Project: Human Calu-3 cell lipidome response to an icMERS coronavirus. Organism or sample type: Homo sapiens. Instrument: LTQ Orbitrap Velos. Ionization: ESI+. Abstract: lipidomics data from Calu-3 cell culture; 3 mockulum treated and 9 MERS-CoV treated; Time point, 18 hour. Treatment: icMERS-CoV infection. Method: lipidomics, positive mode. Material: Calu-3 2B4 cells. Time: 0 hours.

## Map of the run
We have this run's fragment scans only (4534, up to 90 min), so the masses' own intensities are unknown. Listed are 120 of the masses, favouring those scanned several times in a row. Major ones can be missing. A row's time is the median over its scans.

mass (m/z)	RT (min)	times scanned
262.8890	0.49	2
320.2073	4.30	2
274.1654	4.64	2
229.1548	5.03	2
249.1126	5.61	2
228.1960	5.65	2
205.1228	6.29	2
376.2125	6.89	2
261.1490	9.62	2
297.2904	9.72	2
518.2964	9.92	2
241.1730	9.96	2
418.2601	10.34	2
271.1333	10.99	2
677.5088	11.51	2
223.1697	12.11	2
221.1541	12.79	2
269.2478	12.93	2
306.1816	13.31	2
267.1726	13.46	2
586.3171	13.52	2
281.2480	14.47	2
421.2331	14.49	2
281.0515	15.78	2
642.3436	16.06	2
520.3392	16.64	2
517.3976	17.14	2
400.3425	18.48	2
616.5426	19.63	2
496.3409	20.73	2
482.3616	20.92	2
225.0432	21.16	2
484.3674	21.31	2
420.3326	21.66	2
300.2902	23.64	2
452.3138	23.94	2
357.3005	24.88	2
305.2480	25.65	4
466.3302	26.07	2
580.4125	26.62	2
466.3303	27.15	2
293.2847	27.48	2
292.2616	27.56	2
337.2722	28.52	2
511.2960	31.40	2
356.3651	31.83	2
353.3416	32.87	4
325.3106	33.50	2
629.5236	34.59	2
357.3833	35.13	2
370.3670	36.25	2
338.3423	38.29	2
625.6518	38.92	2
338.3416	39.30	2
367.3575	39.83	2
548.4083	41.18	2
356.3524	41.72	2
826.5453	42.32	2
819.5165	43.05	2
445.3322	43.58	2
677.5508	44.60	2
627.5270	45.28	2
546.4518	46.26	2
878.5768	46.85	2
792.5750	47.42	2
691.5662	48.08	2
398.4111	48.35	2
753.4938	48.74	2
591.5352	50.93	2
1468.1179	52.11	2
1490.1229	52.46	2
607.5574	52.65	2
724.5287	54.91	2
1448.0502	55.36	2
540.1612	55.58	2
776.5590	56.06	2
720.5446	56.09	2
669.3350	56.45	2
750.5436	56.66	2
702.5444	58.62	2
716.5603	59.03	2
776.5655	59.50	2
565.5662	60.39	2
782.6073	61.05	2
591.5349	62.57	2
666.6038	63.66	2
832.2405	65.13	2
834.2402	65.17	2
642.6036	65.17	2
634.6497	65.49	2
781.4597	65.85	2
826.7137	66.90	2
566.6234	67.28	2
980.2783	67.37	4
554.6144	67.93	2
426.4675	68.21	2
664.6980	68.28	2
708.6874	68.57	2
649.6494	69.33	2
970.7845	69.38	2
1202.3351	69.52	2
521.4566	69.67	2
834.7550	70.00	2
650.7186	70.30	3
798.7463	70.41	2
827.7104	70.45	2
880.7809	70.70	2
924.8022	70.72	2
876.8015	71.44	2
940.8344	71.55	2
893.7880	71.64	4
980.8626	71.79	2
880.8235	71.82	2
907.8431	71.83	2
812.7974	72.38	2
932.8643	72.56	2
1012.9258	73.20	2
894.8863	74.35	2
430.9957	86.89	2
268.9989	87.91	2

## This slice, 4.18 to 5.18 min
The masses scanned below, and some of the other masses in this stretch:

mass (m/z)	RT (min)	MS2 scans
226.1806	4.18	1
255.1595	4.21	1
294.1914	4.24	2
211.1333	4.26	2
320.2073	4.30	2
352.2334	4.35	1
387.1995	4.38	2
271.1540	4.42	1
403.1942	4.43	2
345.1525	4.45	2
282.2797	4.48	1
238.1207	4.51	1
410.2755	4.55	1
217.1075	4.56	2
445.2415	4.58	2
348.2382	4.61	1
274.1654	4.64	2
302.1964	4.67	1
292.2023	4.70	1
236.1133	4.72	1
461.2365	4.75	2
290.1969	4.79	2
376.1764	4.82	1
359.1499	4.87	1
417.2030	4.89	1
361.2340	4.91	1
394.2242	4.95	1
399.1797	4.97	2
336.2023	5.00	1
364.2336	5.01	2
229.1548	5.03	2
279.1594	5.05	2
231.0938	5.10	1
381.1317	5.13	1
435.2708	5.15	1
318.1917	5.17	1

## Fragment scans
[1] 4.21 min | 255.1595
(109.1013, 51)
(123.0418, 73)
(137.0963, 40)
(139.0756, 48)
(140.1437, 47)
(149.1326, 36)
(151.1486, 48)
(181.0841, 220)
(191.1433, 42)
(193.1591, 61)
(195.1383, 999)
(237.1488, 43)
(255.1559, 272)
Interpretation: Likely formula C14H22O4 ([M+H]+, ion C14H23O4+). (p = 0.86).
Peak formulas, by exact mass:
109.1013 C8H13+
139.0756 C8H11O2+
151.1486 C11H19+
191.1433 C13H19O+
193.1591 C13H21O+
195.1383 C12H19O2+
237.1488 C14H21O3+

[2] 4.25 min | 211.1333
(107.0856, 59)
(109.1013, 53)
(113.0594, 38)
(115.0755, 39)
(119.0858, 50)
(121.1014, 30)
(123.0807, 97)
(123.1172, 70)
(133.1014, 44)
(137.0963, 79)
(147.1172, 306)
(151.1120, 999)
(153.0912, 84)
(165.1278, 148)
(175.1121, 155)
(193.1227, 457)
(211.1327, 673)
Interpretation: Likely formula C12H18O3 ([M+H]+, ion C12H19O3+). (p = 0.85).
Peak formulas, by exact mass:
107.0856 C8H11+
109.1013 C8H13+
119.0858 C9H11+
123.0807 C8H11O+
123.1172 C9H15+
133.1014 C10H13+
137.0963 C9H13O+
147.1172 C11H15+
151.1120 C10H15O+
153.0912 C9H13O2+
165.1278 C11H17O+
175.1121 C12H15O+
193.1227 C12H17O2+
211.1327 C12H19O3+ (precursor)

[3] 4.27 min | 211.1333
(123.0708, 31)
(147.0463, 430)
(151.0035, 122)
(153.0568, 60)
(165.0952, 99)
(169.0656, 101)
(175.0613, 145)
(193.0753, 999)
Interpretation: Ion formula C12H19O3+; adduct and structure open. A better scan would help confirm this. Some main peaks are unassigned, so the spectrum may be mixed.

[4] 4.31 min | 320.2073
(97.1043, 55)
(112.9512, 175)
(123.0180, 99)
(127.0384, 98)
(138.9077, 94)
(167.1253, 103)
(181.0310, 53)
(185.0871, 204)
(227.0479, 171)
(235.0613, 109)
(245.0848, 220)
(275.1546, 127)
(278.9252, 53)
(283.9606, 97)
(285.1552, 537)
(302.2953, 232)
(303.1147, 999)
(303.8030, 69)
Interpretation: Best ion formula, uncertain: C15H30NO6+. A better scan would help confirm this. Some main peaks are unassigned, so the spectrum may be mixed.

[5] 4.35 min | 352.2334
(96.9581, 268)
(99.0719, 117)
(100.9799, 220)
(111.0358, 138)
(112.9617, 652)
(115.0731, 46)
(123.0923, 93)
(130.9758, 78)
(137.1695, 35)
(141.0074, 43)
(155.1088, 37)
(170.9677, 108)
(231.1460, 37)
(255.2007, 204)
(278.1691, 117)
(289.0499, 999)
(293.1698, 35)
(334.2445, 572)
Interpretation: Ion formula C16H34NO7+; adduct and structure open. A better scan would help confirm this. Some main peaks are unassigned, so the spectrum may be mixed.

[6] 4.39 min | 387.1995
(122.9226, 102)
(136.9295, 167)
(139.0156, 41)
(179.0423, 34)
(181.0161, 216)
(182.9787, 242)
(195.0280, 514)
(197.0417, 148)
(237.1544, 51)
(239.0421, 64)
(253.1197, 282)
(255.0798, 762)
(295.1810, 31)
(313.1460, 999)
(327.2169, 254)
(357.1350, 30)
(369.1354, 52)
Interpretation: Best ion formula, uncertain: C17H32NaO8+. A better scan would help confirm this. Some main peaks are unassigned, so the spectrum may be mixed.

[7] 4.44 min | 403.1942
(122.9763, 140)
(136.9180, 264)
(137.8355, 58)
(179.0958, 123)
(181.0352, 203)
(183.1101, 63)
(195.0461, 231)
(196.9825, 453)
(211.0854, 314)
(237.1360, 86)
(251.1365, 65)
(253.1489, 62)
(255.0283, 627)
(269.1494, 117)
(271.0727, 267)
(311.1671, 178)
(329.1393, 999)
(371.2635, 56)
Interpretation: Best ion formula, uncertain: C17H32NaO9+. A better scan would help confirm this. Some main peaks are unassigned, so the spectrum may be mixed.

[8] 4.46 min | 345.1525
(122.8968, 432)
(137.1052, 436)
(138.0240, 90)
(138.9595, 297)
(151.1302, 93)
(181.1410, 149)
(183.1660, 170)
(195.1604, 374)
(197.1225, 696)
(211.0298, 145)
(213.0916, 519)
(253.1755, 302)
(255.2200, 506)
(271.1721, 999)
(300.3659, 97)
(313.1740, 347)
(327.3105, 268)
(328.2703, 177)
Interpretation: Best ion formula, uncertain: C14H26NaO8+. A better scan would help confirm this. Some main peaks are unassigned, so the spectrum may be mixed.

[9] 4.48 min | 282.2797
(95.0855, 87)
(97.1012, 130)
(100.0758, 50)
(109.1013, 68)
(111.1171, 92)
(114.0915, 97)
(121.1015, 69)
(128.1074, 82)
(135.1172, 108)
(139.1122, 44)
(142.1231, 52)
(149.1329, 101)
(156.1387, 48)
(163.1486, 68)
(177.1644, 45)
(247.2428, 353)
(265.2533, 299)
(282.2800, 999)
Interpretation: FA 18:1 amide, C18H35NO, [M+H]+ (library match).
Peak formulas, by exact mass:
95.0855 C7H11+
97.1012 C7H13+
100.0758 C5H10NO+
109.1013 C8H13+
111.1171 C8H15+
114.0915 C6H12NO+
121.1015 C9H13+
128.1074 C7H14NO+
135.1172 C10H15+
139.1122 C9H15O+
142.1231 C8H16NO+
149.1329 C11H17+
156.1387 C9H18NO+
247.2428 C18H31+
265.2533 C18H33O+
282.2800 C18H36NO+ (precursor)

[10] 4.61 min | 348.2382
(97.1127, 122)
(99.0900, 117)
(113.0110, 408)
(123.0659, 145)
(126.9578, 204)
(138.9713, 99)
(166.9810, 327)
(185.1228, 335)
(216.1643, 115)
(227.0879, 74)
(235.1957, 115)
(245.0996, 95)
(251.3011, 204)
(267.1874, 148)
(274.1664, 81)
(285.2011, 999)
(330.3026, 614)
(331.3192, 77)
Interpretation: Best ion formula, uncertain: C17H34NO6+. A better scan would help confirm this. Some main peaks are unassigned, so the spectrum may be mixed.

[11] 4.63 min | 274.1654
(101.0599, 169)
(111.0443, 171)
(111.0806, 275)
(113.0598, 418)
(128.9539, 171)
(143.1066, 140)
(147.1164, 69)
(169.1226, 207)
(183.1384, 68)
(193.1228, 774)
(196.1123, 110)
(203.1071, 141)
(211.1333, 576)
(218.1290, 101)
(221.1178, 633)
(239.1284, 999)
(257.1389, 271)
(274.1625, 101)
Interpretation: Ion formula C13H24NO5+; adduct and structure open. (p = 1.00).
Peak formulas, by exact mass:
101.0599 C5H9O2+
111.0443 C6H7O2+
111.0806 C7H11O+
113.0598 C6H9O2+
143.1066 C8H15O2+
147.1164 C11H15+
169.1226 C10H17O2+
183.1384 C11H19O2+
193.1228 C12H17O2+
203.1071 C13H15O2+
211.1333 C12H19O3+
221.1178 C13H17O3+
239.1284 C13H19O4+
257.1389 C13H21O5+
274.1625 C13H24NO5+ (precursor)

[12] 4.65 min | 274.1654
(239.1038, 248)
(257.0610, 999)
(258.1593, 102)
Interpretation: Ion formula C13H24NO5+; adduct and structure open. A better scan would help confirm this. Some main peaks are unassigned, so the spectrum may be mixed.

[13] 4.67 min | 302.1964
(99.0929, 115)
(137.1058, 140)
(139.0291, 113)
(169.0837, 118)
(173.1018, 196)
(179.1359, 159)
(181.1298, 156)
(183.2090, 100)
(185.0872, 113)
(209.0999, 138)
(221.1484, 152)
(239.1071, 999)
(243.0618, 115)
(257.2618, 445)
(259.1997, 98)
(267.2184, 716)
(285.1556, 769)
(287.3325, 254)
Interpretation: Best ion formula, uncertain: C15H28NO5+. A better scan would help confirm this. Some main peaks are unassigned, so the spectrum may be mixed.

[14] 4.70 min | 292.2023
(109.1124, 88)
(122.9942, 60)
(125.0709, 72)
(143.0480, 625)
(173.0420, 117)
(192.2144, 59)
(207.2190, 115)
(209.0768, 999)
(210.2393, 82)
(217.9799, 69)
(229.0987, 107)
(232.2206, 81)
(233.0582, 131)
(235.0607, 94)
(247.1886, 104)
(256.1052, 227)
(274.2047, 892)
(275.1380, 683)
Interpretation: Best ion formula, uncertain: C16H26N3O2+. A better scan would help confirm this.

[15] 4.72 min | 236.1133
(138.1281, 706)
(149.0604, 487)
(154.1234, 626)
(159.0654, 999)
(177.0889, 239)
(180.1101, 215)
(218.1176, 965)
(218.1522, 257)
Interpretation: Best ion formula, uncertain: C9H18NO6+. A better scan would help confirm this.

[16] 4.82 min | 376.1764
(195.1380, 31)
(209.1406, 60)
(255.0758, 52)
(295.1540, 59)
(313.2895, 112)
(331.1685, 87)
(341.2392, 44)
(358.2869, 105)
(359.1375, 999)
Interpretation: Best ion formula, uncertain: C20H26NO6+. A better scan would help confirm this.

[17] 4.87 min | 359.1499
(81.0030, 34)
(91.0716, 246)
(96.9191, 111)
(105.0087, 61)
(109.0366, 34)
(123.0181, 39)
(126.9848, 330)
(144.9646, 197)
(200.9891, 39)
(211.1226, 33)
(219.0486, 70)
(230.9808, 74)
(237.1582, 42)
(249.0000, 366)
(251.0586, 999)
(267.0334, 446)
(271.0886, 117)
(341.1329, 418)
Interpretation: Best ion formula, uncertain: C20H23O6+. A better scan would help confirm this. Some main peaks are unassigned, so the spectrum may be mixed.

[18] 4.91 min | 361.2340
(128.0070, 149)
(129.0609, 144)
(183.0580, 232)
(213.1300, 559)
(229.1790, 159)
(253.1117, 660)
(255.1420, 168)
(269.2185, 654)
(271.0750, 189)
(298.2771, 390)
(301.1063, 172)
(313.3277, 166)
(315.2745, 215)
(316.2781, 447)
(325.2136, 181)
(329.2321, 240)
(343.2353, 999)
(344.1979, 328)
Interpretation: Mass differences fit 2 H2O to 325.2136. Formula: undetermined. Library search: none.

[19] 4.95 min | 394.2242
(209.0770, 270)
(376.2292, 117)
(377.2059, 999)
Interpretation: Best ion formula, uncertain: C21H32NO6+. A better scan would help confirm this. Some main peaks are unassigned, so the spectrum may be mixed.

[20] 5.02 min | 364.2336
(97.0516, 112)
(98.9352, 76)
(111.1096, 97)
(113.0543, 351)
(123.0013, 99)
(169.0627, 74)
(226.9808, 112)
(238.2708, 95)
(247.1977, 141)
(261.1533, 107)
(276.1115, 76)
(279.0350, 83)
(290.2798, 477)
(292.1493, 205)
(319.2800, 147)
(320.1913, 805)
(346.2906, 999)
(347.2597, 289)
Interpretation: Best ion formula, uncertain: C17H34NO7+. This ion alone may not settle the call. Some main peaks are unassigned, so the spectrum may be mixed.

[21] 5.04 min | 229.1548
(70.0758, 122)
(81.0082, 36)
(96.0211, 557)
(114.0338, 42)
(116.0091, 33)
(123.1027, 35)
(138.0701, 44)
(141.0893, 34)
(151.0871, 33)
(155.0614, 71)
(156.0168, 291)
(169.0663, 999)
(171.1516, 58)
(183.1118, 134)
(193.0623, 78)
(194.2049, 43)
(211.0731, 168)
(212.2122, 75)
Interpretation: Best ion formula, uncertain: C11H21N2O3+. A better scan would help confirm this. Some main peaks are unassigned, so the spectrum may be mixed.

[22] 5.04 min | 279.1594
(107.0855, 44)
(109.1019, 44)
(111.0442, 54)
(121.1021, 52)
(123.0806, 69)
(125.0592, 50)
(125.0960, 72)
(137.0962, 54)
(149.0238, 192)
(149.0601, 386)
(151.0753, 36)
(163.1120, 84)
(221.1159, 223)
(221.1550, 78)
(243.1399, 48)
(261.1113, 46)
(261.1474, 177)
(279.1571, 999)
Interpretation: Ion formula C16H23O4+; adduct and structure open. (p = 0.99).
Peak formulas, by exact mass:
107.0855 C8H11+
109.1019 C8H13+
111.0442 C6H7O2+
121.1021 C9H13+
123.0806 C8H11O+
125.0592 C7H9O2+
125.0960 C8H13O+
137.0962 C9H13O+
149.0238 C8H5O3+
149.0601 C9H9O2+
151.0753 C9H11O2+
163.1120 C11H15O+
221.1550 C14H21O2+
279.1571 C16H23O4+ (precursor)

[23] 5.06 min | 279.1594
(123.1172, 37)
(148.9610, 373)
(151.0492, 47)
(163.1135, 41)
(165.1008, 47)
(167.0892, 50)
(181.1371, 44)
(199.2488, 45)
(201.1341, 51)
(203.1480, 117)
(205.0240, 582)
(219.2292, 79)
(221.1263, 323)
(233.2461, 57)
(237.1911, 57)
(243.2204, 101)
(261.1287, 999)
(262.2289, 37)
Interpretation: Best ion formula, uncertain: C16H23O4+. Some main peaks are unassigned, so the spectrum may be mixed.

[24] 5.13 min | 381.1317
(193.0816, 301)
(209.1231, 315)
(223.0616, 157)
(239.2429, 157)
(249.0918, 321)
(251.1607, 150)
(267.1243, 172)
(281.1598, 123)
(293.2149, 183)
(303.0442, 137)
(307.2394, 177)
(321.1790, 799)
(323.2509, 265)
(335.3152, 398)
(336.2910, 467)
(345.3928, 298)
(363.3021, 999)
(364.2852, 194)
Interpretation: Best ion formula, uncertain: C20H22NaO6+.

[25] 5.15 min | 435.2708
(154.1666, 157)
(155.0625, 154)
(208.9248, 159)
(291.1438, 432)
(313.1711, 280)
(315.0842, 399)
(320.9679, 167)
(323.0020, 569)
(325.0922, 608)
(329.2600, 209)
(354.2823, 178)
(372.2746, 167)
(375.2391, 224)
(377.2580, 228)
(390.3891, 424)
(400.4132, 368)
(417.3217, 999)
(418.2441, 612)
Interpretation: Mass differences fit NH3 to 418.2441. Formula: undetermined. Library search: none.

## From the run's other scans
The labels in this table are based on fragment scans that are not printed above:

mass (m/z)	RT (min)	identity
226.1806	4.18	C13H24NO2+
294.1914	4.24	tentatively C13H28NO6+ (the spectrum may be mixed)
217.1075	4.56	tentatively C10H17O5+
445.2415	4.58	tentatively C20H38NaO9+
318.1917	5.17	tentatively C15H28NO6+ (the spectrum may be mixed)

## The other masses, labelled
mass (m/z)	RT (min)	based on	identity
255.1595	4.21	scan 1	probably C14H22O4 [M+H]+
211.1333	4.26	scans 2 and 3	probably C12H18O3 [M+H]+
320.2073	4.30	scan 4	tentatively C15H30NO6+ (the spectrum may be mixed)
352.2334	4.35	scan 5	probably C16H34NO7+ (the spectrum may be mixed)
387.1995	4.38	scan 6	tentatively C17H32NaO8+ (the spectrum may be mixed)
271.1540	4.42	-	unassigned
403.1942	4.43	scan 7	tentatively C17H32NaO9+ (the spectrum may be mixed)
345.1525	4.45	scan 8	tentatively C14H26NaO8+ (the spectrum may be mixed)
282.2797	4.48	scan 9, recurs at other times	putatively FA 18:1 amide, C18H35NO [M+H]+, usually a lab contaminant (perhaps background, or a peak's tail)
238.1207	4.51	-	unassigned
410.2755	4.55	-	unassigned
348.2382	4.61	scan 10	tentatively C17H34NO6+ (the spectrum may be mixed)
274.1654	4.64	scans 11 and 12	C13H24NO5+
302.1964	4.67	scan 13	tentatively C15H28NO5+ (the spectrum may be mixed)
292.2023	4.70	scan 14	tentatively C16H26N3O2+
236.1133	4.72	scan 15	tentatively C9H18NO6+
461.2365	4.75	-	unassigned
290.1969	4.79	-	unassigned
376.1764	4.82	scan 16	tentatively C20H26NO6+
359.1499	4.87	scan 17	tentatively C20H23O6+ (the spectrum may be mixed)
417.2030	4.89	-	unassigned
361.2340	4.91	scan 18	unassigned
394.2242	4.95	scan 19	tentatively C21H32NO6+ (the spectrum may be mixed)
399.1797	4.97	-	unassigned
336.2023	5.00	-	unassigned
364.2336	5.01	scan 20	tentatively C17H34NO7+ (the spectrum may be mixed)
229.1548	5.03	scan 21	tentatively C11H21N2O3+ (the spectrum may be mixed)
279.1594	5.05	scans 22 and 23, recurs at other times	C16H23O4+ (perhaps background, or a peak's tail)
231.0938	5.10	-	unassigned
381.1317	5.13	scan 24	tentatively C20H22NaO6+
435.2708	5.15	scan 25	unassigned